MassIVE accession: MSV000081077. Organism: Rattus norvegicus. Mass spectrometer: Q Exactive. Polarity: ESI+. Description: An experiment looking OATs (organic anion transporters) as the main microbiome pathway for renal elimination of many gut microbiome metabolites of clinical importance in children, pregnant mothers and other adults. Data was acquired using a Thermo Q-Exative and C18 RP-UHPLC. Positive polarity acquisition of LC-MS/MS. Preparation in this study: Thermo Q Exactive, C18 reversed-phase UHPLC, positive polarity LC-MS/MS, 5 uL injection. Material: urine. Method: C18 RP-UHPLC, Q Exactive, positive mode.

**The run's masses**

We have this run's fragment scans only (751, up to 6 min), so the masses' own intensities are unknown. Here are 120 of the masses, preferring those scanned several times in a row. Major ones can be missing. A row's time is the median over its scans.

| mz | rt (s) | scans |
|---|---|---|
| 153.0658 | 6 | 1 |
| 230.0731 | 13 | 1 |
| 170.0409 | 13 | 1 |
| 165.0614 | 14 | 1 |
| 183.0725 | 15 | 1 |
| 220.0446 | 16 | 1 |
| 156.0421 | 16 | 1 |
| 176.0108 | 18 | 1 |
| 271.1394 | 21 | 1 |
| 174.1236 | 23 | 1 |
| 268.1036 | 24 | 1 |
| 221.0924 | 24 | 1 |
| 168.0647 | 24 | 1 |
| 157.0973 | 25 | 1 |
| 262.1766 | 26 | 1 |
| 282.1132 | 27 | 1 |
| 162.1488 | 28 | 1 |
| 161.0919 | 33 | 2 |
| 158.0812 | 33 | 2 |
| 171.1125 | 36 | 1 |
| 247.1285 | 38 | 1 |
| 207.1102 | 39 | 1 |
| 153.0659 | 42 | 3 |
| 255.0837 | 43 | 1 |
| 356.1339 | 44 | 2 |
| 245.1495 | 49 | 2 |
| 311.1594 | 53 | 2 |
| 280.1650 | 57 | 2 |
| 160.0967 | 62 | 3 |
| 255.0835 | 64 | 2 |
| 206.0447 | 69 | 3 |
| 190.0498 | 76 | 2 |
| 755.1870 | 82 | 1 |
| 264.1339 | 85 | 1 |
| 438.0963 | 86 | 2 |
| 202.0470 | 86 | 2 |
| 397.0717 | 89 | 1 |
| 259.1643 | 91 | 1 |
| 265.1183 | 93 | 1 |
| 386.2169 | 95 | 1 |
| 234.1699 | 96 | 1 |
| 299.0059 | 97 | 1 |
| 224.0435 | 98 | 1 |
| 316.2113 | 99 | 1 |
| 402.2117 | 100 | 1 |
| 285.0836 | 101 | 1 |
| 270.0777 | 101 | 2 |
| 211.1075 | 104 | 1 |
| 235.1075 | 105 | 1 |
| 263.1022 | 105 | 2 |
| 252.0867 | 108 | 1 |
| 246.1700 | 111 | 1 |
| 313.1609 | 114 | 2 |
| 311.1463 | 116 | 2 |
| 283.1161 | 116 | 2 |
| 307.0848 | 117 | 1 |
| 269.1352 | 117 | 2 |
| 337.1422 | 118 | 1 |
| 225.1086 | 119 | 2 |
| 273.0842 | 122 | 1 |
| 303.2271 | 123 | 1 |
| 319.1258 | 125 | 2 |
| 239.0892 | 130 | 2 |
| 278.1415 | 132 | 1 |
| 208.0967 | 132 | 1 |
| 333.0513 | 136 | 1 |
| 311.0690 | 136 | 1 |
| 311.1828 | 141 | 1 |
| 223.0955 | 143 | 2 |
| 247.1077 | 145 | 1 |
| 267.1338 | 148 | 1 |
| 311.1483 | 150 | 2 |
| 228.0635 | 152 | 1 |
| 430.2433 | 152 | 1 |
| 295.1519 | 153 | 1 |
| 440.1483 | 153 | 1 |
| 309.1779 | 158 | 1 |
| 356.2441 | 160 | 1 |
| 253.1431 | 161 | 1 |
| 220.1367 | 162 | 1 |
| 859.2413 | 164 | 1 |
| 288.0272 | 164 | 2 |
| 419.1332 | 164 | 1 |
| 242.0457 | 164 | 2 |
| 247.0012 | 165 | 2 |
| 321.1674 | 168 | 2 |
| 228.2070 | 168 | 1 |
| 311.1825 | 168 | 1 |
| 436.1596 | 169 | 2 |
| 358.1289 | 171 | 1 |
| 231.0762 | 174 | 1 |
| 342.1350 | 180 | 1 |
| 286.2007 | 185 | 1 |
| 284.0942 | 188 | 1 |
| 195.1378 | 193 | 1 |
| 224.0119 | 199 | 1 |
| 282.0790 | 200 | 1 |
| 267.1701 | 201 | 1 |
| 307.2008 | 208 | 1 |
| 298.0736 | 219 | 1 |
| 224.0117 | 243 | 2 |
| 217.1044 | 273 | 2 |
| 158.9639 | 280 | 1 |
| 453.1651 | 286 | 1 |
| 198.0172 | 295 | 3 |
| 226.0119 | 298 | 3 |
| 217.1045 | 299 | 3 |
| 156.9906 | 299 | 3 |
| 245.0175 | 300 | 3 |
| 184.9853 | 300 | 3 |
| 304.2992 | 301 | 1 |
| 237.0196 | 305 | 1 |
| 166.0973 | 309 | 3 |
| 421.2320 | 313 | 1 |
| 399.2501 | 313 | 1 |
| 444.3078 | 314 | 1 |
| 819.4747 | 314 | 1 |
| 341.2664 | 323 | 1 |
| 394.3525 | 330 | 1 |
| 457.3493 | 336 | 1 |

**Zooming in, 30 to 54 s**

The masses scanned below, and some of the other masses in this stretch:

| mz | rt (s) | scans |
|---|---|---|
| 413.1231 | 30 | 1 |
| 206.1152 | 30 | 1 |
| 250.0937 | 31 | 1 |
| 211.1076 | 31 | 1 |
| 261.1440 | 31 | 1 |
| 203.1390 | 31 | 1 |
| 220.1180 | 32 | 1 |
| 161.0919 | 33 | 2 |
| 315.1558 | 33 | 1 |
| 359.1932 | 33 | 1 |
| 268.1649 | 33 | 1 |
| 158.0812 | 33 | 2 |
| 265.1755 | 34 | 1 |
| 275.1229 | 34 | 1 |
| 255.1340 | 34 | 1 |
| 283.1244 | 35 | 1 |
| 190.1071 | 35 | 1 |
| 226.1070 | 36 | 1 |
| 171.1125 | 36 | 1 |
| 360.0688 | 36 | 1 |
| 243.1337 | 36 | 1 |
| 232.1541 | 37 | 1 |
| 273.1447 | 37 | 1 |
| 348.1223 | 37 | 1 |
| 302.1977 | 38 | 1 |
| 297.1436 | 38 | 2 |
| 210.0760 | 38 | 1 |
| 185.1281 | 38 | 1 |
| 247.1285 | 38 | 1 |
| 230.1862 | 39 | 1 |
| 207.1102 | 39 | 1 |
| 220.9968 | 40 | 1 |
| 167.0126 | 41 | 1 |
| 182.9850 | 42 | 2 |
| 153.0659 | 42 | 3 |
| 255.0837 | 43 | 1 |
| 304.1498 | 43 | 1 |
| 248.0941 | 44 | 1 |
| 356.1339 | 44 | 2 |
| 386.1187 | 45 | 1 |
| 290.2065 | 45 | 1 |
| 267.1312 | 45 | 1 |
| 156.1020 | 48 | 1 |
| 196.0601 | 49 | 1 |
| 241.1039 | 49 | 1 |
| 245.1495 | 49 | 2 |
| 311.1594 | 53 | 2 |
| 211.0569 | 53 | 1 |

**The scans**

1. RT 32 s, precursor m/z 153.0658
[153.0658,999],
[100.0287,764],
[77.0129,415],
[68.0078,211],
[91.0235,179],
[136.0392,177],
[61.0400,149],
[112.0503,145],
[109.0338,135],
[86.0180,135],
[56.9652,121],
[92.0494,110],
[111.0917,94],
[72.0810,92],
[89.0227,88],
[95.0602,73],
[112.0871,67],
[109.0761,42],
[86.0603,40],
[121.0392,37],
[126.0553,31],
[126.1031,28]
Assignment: Likely formula C7H8N2O2 ([M+H]+, ion C7H9N2O2+).

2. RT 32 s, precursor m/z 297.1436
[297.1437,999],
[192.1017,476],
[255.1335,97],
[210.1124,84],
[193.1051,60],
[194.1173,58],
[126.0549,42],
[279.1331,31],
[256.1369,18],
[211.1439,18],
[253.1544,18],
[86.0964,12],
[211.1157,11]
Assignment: Likely formula C14H20N2O5 ([M+H]+, ion C14H21N2O5+). (p = 0.86). Class: Carboxylic acids and derivatives.
Assigned peaks:
- 297.1437 precursor
- 279.1331 C14H19N2O4+ (H2O lost)
- 255.1335 C12H19N2O4+ (C2H2O lost)
- 210.1124 C11H16NO3+ (C3H5NO2 lost)
- 194.1173 C11H16NO2+
- 192.1017 C11H14NO2+
- 126.0549 C6H8NO2+
Chance of each structure for C14H20N2O5 [M+H]+:
- 0.10 CC(=O)NC(CCCCn1cc(O)c(=O)cc1C)C(=O)O (in silico)
- 0.05 CC(=O)NC(CCCCn1ccc(=O)c(O)c1C)C(=O)O (in silico)
- 0.03 CC(=O)NC(CCCCNCC(=O)c1ccco1)C(=O)O (in silico)
- 0.82 other

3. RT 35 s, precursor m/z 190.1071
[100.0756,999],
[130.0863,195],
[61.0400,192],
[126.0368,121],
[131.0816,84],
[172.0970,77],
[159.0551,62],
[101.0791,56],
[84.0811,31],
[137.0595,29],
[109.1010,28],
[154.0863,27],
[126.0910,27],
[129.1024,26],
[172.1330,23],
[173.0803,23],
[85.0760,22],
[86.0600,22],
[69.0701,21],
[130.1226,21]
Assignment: The ion is C8H16NO4+. (p = 0.98).
Assigned peaks:
- 172.0970 C8H14NO3+ (H2O lost)
- 130.0863 C6H12NO2+ (C2H4O2 lost)
- 100.0756 C5H10NO+ (C3H6O3 lost)

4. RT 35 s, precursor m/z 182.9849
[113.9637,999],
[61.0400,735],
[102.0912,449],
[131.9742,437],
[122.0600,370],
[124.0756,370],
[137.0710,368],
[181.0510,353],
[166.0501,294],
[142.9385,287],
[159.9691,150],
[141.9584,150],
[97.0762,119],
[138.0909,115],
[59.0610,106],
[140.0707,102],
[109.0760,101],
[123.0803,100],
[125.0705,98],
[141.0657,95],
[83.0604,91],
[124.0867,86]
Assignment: Reads as inorganic or metal-containing ion. This scan alone may not settle the call. (p = 0.78)

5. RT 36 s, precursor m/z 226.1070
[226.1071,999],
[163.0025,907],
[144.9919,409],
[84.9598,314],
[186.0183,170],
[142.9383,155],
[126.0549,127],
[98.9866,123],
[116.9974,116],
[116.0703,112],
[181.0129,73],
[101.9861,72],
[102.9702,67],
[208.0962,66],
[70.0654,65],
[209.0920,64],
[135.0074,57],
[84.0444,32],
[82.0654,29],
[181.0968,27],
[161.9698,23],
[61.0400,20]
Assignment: Ion formula probably C11H16NO4+. Another ion of the same compound would help confirm this. Some main peaks are unassigned, so the spectrum may be mixed.

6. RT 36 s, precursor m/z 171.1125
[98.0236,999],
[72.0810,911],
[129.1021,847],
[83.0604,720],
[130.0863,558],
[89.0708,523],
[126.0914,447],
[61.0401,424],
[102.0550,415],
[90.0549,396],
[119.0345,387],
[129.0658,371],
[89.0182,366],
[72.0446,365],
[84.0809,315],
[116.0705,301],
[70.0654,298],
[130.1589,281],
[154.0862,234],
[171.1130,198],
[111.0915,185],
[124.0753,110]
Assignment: The ion is C8H15N2O2+. (p = 0.99).
Assigned peaks:
- 171.1130 precursor
- 154.0862 C8H12NO2+ (NH3 lost)
- 130.0863 C6H12NO2+ (C2H3N lost)
- 129.1021 C6H13N2O+ (C2H2O lost)
- 129.0658 C5H9N2O2+ (C3H6 lost)
- 126.0914 C7H12NO+ (CH3NO lost)
- 124.0753 C7H10NO+ (CH5NO lost)
- 116.0705 C5H10NO2+ (C3H5N lost)
- 111.0915 C6H11N2+ (C2H4O2 lost)
- 102.0550 C4H8NO2+ (C4H7N lost)
- 98.0236 C4H4NO2+ (C4H11N lost)
- 90.0549 C3H8NO2+ (C5H7N lost)
- 89.0708 C3H9N2O+ (C5H6O lost)
- 84.0809 C5H10N+ (C3H5NO2 lost)
- 83.0604 C4H7N2+ (C4H8O2 lost)
- 72.0810 C4H10N+ (C4H5NO2 lost)
- 72.0446 C3H6NO+ (C5H9NO lost)
- 70.0654 C4H8N+

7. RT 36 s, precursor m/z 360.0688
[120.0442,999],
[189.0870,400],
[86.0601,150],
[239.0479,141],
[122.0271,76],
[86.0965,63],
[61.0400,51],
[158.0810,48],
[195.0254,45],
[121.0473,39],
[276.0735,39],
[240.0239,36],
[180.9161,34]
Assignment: Small ions: 86.0965 C5H12N+, 86.0601 C4H8NO+. Tentative formulas, best first: C13H18N3O5S2+, score 0.23. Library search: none.

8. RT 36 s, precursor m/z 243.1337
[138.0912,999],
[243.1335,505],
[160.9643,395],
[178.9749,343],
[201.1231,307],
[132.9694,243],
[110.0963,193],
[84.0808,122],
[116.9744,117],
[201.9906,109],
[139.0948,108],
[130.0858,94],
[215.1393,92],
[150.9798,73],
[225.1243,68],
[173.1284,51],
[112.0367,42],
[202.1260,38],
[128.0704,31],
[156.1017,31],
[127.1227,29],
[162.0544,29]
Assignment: Tentatively Naepl, CC(=O)NC(CCCCNC=CC=O)C(=O)O (C11H18N2O4, [M+H]+). (p = 0.52). Class: Carboxylic acids and derivatives.
Assigned peaks:
- 243.1335 precursor
- 225.1243 C11H17N2O3+ (H2O lost)
- 215.1393 C10H19N2O3+ (CO lost)
- 201.1231 C9H17N2O3+ (C2H2O lost)
- 173.1284 C8H17N2O2+ (C3H2O2 lost)
- 138.0912 C8H12NO+
- 130.0858 C6H12NO2+
- 110.0963 C7H12N+
- 84.0808 C5H10N+
Chance of each structure for C11H18N2O4 [M+H]+:
- 0.52 Naepl, CC(=O)NC(CCCCNC=CC=O)C(=O)O
- 0.48 other

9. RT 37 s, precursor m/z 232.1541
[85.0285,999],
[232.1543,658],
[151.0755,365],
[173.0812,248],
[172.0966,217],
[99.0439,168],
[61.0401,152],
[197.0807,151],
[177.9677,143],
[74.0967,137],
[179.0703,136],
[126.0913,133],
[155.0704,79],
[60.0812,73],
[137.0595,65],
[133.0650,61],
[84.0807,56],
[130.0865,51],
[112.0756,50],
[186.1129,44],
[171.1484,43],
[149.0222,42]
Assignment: acylcarnitine; CAR 4:0; C11H21NO4; [M+H]+. The spectrum gives chain length, not branching or attachment site.
Assigned peaks:
- 232.1543 precursor
- 186.1129 C9H16NO3+ (C2H6O lost)
- 173.0812 C8H13O4+ (C3H9N lost)
- 172.0966 C8H14NO3+ (C3H8O lost)
- 155.0704 C8H11O3+
- 151.0755 C9H11O2+
- 137.0595 C8H9O2+
- 133.0650 C9H9O+
- 130.0865 C6H12NO2+
- 126.0913 C7H12NO+
- 112.0756 C6H10NO+
- 99.0439 C5H7O2+
- 85.0285 C4H5O2+
- 84.0807 C5H10N+
- 74.0967 C4H12N+
- 60.0812 C3H10N+

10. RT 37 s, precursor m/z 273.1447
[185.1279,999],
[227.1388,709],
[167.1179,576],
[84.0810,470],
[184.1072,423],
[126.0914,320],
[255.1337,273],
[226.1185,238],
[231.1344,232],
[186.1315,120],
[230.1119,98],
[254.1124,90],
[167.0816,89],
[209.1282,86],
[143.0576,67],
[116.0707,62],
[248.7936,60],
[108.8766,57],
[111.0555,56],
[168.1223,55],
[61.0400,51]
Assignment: Likely formula C12H20N2O5 ([M+H]+, ion C12H21N2O5+). (p = 0.84). Class: Carboxylic acids and derivatives.
Assigned peaks:
- 255.1337 C12H19N2O4+ (H2O lost)
- 231.1344 C10H19N2O4+ (C2H2O lost)
- 227.1388 C11H19N2O3+ (CH2O2 lost)
- 209.1282 C11H17N2O2+ (CH2O2 + H2O lost)
- 185.1279 C9H17N2O2+ (C3H4O3 lost)
- 167.1179 C9H15N2O+
- 167.0816 C8H11N2O2+
- 126.0914 C7H12NO+
- 116.0707 C5H10NO2+
- 111.0555 C5H7N2O+
- 84.0810 C5H10N+
Chance of each structure for C12H20N2O5 [M+H]+:
- 0.50 2-acetamido-6-(4-hydroxy-2-oxopyrrolidin-1-yl)hexanoic acid, CC(=O)NC(CCCCN1CC(O)CC1=O)C(=O)O
- 0.50 other

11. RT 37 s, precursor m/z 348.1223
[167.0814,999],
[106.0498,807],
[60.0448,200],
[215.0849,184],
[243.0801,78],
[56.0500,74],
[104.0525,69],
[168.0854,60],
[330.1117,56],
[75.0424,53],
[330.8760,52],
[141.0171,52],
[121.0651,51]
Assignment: Small ions: 121.0651 C8H9O+, 106.0498 C3H8NO3+, 60.0448 C2H6NO+, 56.0500 C3H6N+. Tentative formulas, best first: C13H22N3O6S+, score 0.46. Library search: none.

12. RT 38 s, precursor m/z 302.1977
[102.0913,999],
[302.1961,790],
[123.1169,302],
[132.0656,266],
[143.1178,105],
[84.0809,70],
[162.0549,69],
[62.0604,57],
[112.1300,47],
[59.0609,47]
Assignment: Tentatively CC1(C)CC(OC(=O)CCC(=O)O)CC(C)(C)N1CCO (C15H27NO5, [M+H]+). (p = 0.54).
Assigned peaks:
- 302.1961 precursor
- 162.0549 C9H8NO2+
- 132.0656 C5H10NO3+
- 123.1169 C9H15+
- 102.0913 C5H12NO+
- 84.0809 C5H10N+
- 62.0604 C2H8NO+
Chance of each structure for C15H27NO5 [M+H]+:
- 0.54 CC1(C)CC(OC(=O)CCC(=O)O)CC(C)(C)N1CCO
- 0.07 CC1(C)CC(O)CC(C)(C)N1CCOC(=O)CCC(=O)O
- 0.03 CCON1C(C)(C)CC(OC(=O)CCC(=O)O)CC1(C)C
- 0.36 other

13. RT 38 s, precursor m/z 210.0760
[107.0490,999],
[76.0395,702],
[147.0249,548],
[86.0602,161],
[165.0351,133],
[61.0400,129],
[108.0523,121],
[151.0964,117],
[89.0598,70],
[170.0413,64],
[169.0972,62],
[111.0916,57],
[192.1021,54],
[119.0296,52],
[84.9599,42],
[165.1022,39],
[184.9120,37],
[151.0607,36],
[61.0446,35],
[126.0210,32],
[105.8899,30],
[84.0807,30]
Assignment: [M+H]+ of C10H11NO4, probably 4-Hydroxyphenylacetylglycine, O=C(O)CNC(=O)Cc1ccc(O)cc1. (p = 0.80). Class: Carboxylic acids and derivatives.
Assigned peaks:
- 107.0490 C7H7O+ hydroxybenzyl
- 89.0598 C4H9O2+
- 86.0602 C4H8NO+
- 76.0395 C2H6NO2+
Chance of each structure for C10H11NO4 [M+H]+:
- 0.80 4-Hydroxyphenylacetylglycine, O=C(O)CNC(=O)Cc1ccc(O)cc1
- 0.20 other

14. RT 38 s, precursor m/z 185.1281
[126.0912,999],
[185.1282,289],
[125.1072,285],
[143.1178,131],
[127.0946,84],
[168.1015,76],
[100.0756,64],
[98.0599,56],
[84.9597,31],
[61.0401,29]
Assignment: The ion is C9H17N2O2+. (p = 1.00).
Assigned peaks:
- 185.1282 precursor
- 168.1015 C9H14NO2+ (NH3 lost)
- 143.1178 C7H15N2O+ (C2H2O lost)
- 126.0912 C7H12NO+ (C2H5NO lost)
- 125.1072 C7H13N2+ (C2H4O2 lost)
- 100.0756 C5H10NO+ (C4H7NO lost)
- 98.0599 C5H8NO+ (C4H9NO lost)

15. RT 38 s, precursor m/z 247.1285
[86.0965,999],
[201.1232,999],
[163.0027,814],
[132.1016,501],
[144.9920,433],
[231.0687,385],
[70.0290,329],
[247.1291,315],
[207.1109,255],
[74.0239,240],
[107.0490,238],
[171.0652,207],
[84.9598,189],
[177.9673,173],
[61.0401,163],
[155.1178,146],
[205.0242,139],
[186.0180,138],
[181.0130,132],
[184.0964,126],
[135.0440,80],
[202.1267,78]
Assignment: Likely formula C10H18N2O5 ([M+H]+, ion C10H19N2O5+). (p = 0.84). Class: Carboxylic acids and derivatives.
Assigned peaks:
- 247.1291 precursor
- 201.1232 C9H17N2O3+ (CH2O2 lost)
- 184.0964 C9H14NO3+ (CH5NO2 lost)
- 171.0652 C8H11O4+ (C2H8N2O lost)
- 155.1178 C8H15N2O+ (C2H4O4 lost)
- 135.0440 C8H7O2+
- 132.1016 C6H14NO2+
- 107.0490 C7H7O+
- 86.0965 C5H12N+
- 74.0239 C2H4NO2+
- 70.0290 C3H4NO+
Chance of each structure for C10H18N2O5 [M+H]+:
- 0.14 Asp-Ile, CCC(C)C(NC(=O)C(N)CC(=O)O)C(=O)O
- 0.07 Leu-Asp, CC(C)CC(N)C(=O)NC(CC(=O)O)C(=O)O
- 0.06 beta-Aspartylleucine, CC(C)CC(NC(=O)CC(N)C(=O)O)C(=O)O
- 0.73 other

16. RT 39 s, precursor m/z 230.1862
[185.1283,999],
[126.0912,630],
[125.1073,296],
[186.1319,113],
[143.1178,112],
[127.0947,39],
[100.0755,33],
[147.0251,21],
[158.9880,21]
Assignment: The ion is C11H24N3O2+. (p = 0.98). Class: Carboxylic acids and derivatives.
Assigned peaks:
- 185.1283 C9H17N2O2+ (C2H7N lost)
- 143.1178 C7H15N2O+ (C4H9NO lost)
- 126.0912 C7H12NO+
- 125.1073 C7H13N2+

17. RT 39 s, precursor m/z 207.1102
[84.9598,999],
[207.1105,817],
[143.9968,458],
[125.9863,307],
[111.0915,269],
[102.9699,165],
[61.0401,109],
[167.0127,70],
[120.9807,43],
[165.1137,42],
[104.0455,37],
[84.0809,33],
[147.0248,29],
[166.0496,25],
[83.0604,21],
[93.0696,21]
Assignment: The ion is C9H16N2NaO2+. Another ion of the same compound would help confirm this. Some main peaks are unassigned, so the spectrum may be mixed.

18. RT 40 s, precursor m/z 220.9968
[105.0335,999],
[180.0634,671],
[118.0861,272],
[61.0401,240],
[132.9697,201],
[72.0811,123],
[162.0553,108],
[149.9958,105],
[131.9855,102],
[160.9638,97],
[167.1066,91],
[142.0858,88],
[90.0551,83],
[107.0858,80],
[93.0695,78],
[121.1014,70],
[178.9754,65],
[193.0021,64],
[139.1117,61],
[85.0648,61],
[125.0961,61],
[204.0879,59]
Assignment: Reads as iron adduct ion (FeC3H9N4O4+). This scan alone may not settle the call. (p = 0.82)

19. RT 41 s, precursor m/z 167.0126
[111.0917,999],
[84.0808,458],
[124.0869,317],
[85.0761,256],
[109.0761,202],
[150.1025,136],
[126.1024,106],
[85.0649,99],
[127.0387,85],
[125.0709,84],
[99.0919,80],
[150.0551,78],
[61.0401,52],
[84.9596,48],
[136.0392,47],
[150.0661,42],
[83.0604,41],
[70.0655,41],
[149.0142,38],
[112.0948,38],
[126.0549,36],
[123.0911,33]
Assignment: No confident formula. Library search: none.

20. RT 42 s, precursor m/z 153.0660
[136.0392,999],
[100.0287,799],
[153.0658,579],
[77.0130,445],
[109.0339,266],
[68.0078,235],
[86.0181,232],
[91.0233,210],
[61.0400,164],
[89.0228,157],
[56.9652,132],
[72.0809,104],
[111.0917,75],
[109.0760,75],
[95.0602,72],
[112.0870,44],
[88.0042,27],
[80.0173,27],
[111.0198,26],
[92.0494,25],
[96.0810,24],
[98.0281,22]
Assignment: Likely formula C7H8N2O2 ([M+H]+, ion C7H9N2O2+).

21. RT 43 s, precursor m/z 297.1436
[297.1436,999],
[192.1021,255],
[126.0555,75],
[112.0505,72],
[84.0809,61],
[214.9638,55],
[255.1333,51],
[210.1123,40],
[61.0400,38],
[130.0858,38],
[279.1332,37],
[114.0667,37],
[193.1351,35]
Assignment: Likely formula C14H20N2O5 ([M+H]+, ion C14H21N2O5+). (p = 0.88). Class: Carboxylic acids and derivatives. This scan alone may not settle the call.
Assigned peaks:
- 297.1436 precursor
- 279.1332 C14H19N2O4+ (H2O lost)
- 255.1333 C12H19N2O4+ (C2H2O lost)
- 210.1123 C11H16NO3+ (C3H5NO2 lost)
- 192.1021 C11H14NO2+
- 130.0858 C6H12NO2+
- 126.0555 C6H8NO2+
- 84.0809 C5H10N+
Chance of each structure for C14H20N2O5 [M+H]+:
- 0.06 CC(=O)NC(CCCCn1cc(O)c(=O)cc1C)C(=O)O (in silico)
- 0.04 CC(=O)NC(CCCCn1ccc(=O)c(O)c1C)C(=O)O (in silico)
- 0.03 CC(=O)NC(CCCCNCC(=O)c1ccco1)C(=O)O (in silico)
- 0.87 other

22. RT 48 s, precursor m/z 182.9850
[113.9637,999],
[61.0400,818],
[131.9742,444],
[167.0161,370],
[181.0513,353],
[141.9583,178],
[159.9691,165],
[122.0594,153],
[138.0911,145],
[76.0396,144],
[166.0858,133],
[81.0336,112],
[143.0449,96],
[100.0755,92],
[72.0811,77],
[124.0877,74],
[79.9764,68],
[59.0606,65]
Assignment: Reads as inorganic or metal-containing ion. This scan alone may not settle the call. (p = 0.78)

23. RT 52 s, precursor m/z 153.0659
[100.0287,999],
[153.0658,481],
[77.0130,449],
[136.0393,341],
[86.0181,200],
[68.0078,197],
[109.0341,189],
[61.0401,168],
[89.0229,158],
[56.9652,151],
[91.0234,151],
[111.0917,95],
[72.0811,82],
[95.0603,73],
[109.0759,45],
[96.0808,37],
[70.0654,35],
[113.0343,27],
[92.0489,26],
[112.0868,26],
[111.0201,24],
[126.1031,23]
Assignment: Likely formula C7H8N2O2 ([M+H]+, ion C7H9N2O2+). Some main peaks are unassigned, so the spectrum may be mixed.

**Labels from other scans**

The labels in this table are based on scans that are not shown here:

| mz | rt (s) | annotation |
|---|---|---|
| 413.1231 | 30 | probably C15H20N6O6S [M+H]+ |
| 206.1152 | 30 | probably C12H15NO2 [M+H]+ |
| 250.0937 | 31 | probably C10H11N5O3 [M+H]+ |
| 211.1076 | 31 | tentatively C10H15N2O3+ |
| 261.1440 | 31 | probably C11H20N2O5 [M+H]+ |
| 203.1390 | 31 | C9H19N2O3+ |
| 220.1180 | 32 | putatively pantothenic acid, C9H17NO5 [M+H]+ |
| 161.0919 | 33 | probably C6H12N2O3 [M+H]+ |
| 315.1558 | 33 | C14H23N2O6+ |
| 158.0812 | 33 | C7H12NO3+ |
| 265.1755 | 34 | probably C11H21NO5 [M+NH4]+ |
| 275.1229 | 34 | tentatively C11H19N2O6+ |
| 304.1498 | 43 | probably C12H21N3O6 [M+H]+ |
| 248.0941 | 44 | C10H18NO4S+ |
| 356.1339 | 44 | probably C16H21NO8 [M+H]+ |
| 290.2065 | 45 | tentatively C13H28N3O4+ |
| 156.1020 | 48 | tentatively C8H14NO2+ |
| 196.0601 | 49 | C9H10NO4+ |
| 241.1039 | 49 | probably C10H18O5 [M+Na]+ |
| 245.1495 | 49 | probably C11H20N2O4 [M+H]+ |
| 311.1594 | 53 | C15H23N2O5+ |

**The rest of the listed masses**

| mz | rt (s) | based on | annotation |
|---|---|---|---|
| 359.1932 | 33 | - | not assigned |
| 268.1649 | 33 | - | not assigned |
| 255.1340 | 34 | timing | probably [M+H-H2O]+ of the molecule that gives 273.1447 (C12H20N2O5) |
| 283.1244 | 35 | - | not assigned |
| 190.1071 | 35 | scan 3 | C8H16NO4+ |
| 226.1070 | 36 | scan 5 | tentatively C11H16NO4+ (the spectrum may be mixed) |
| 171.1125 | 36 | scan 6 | C8H15N2O2+ |
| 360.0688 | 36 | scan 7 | not assigned |
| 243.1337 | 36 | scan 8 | tentatively Naepl, C11H18N2O4 [M+H]+ |
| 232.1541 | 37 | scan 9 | CAR 4:0, C11H21NO4 [M+H]+ |
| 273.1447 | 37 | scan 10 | probably C12H20N2O5 [M+H]+ |
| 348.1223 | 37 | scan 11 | not assigned |
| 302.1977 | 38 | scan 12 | tentatively CC1(C)CC(OC(=O)CCC(=O)O)CC(C)(C)N1CCO, C15H27NO5 [M+H]+, usually a lab contaminant |
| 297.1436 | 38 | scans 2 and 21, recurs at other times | probably C14H20N2O5 [M+H]+ (perhaps background, or a peak's tail) |
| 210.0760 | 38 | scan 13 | likely 4-Hydroxyphenylacetylglycine, C10H11NO4 [M+H]+ |
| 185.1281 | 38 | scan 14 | C9H17N2O2+ |
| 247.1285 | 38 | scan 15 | probably C10H18N2O5 [M+H]+ |
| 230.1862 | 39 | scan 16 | C11H24N3O2+ |
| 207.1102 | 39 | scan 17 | probably C9H16N2NaO2+ (the spectrum may be mixed) |
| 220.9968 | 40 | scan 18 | probably an iron adduct ion |
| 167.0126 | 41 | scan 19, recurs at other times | not assigned (perhaps background, or a peak's tail) |
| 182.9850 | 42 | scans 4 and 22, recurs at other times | probably an inorganic or metal-containing ion (perhaps background, or a peak's tail) |
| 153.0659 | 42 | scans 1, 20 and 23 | probably C7H8N2O2 [M+H]+ |
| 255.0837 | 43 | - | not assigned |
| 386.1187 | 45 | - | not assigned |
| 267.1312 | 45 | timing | probably [M+Na]+ of the molecule that gives 245.1495 (C11H20N2O4) |
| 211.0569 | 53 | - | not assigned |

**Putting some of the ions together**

- At 37 s, 2 masses probably come from one molecule, C12H20N2O5: 273.1447 [M+H]+ and 255.1340 [M+H-H2O]+.
- At 49 s, 2 masses probably come from one molecule, C11H20N2O4: 245.1495 [M+H]+ and 267.1312 [M+Na]+.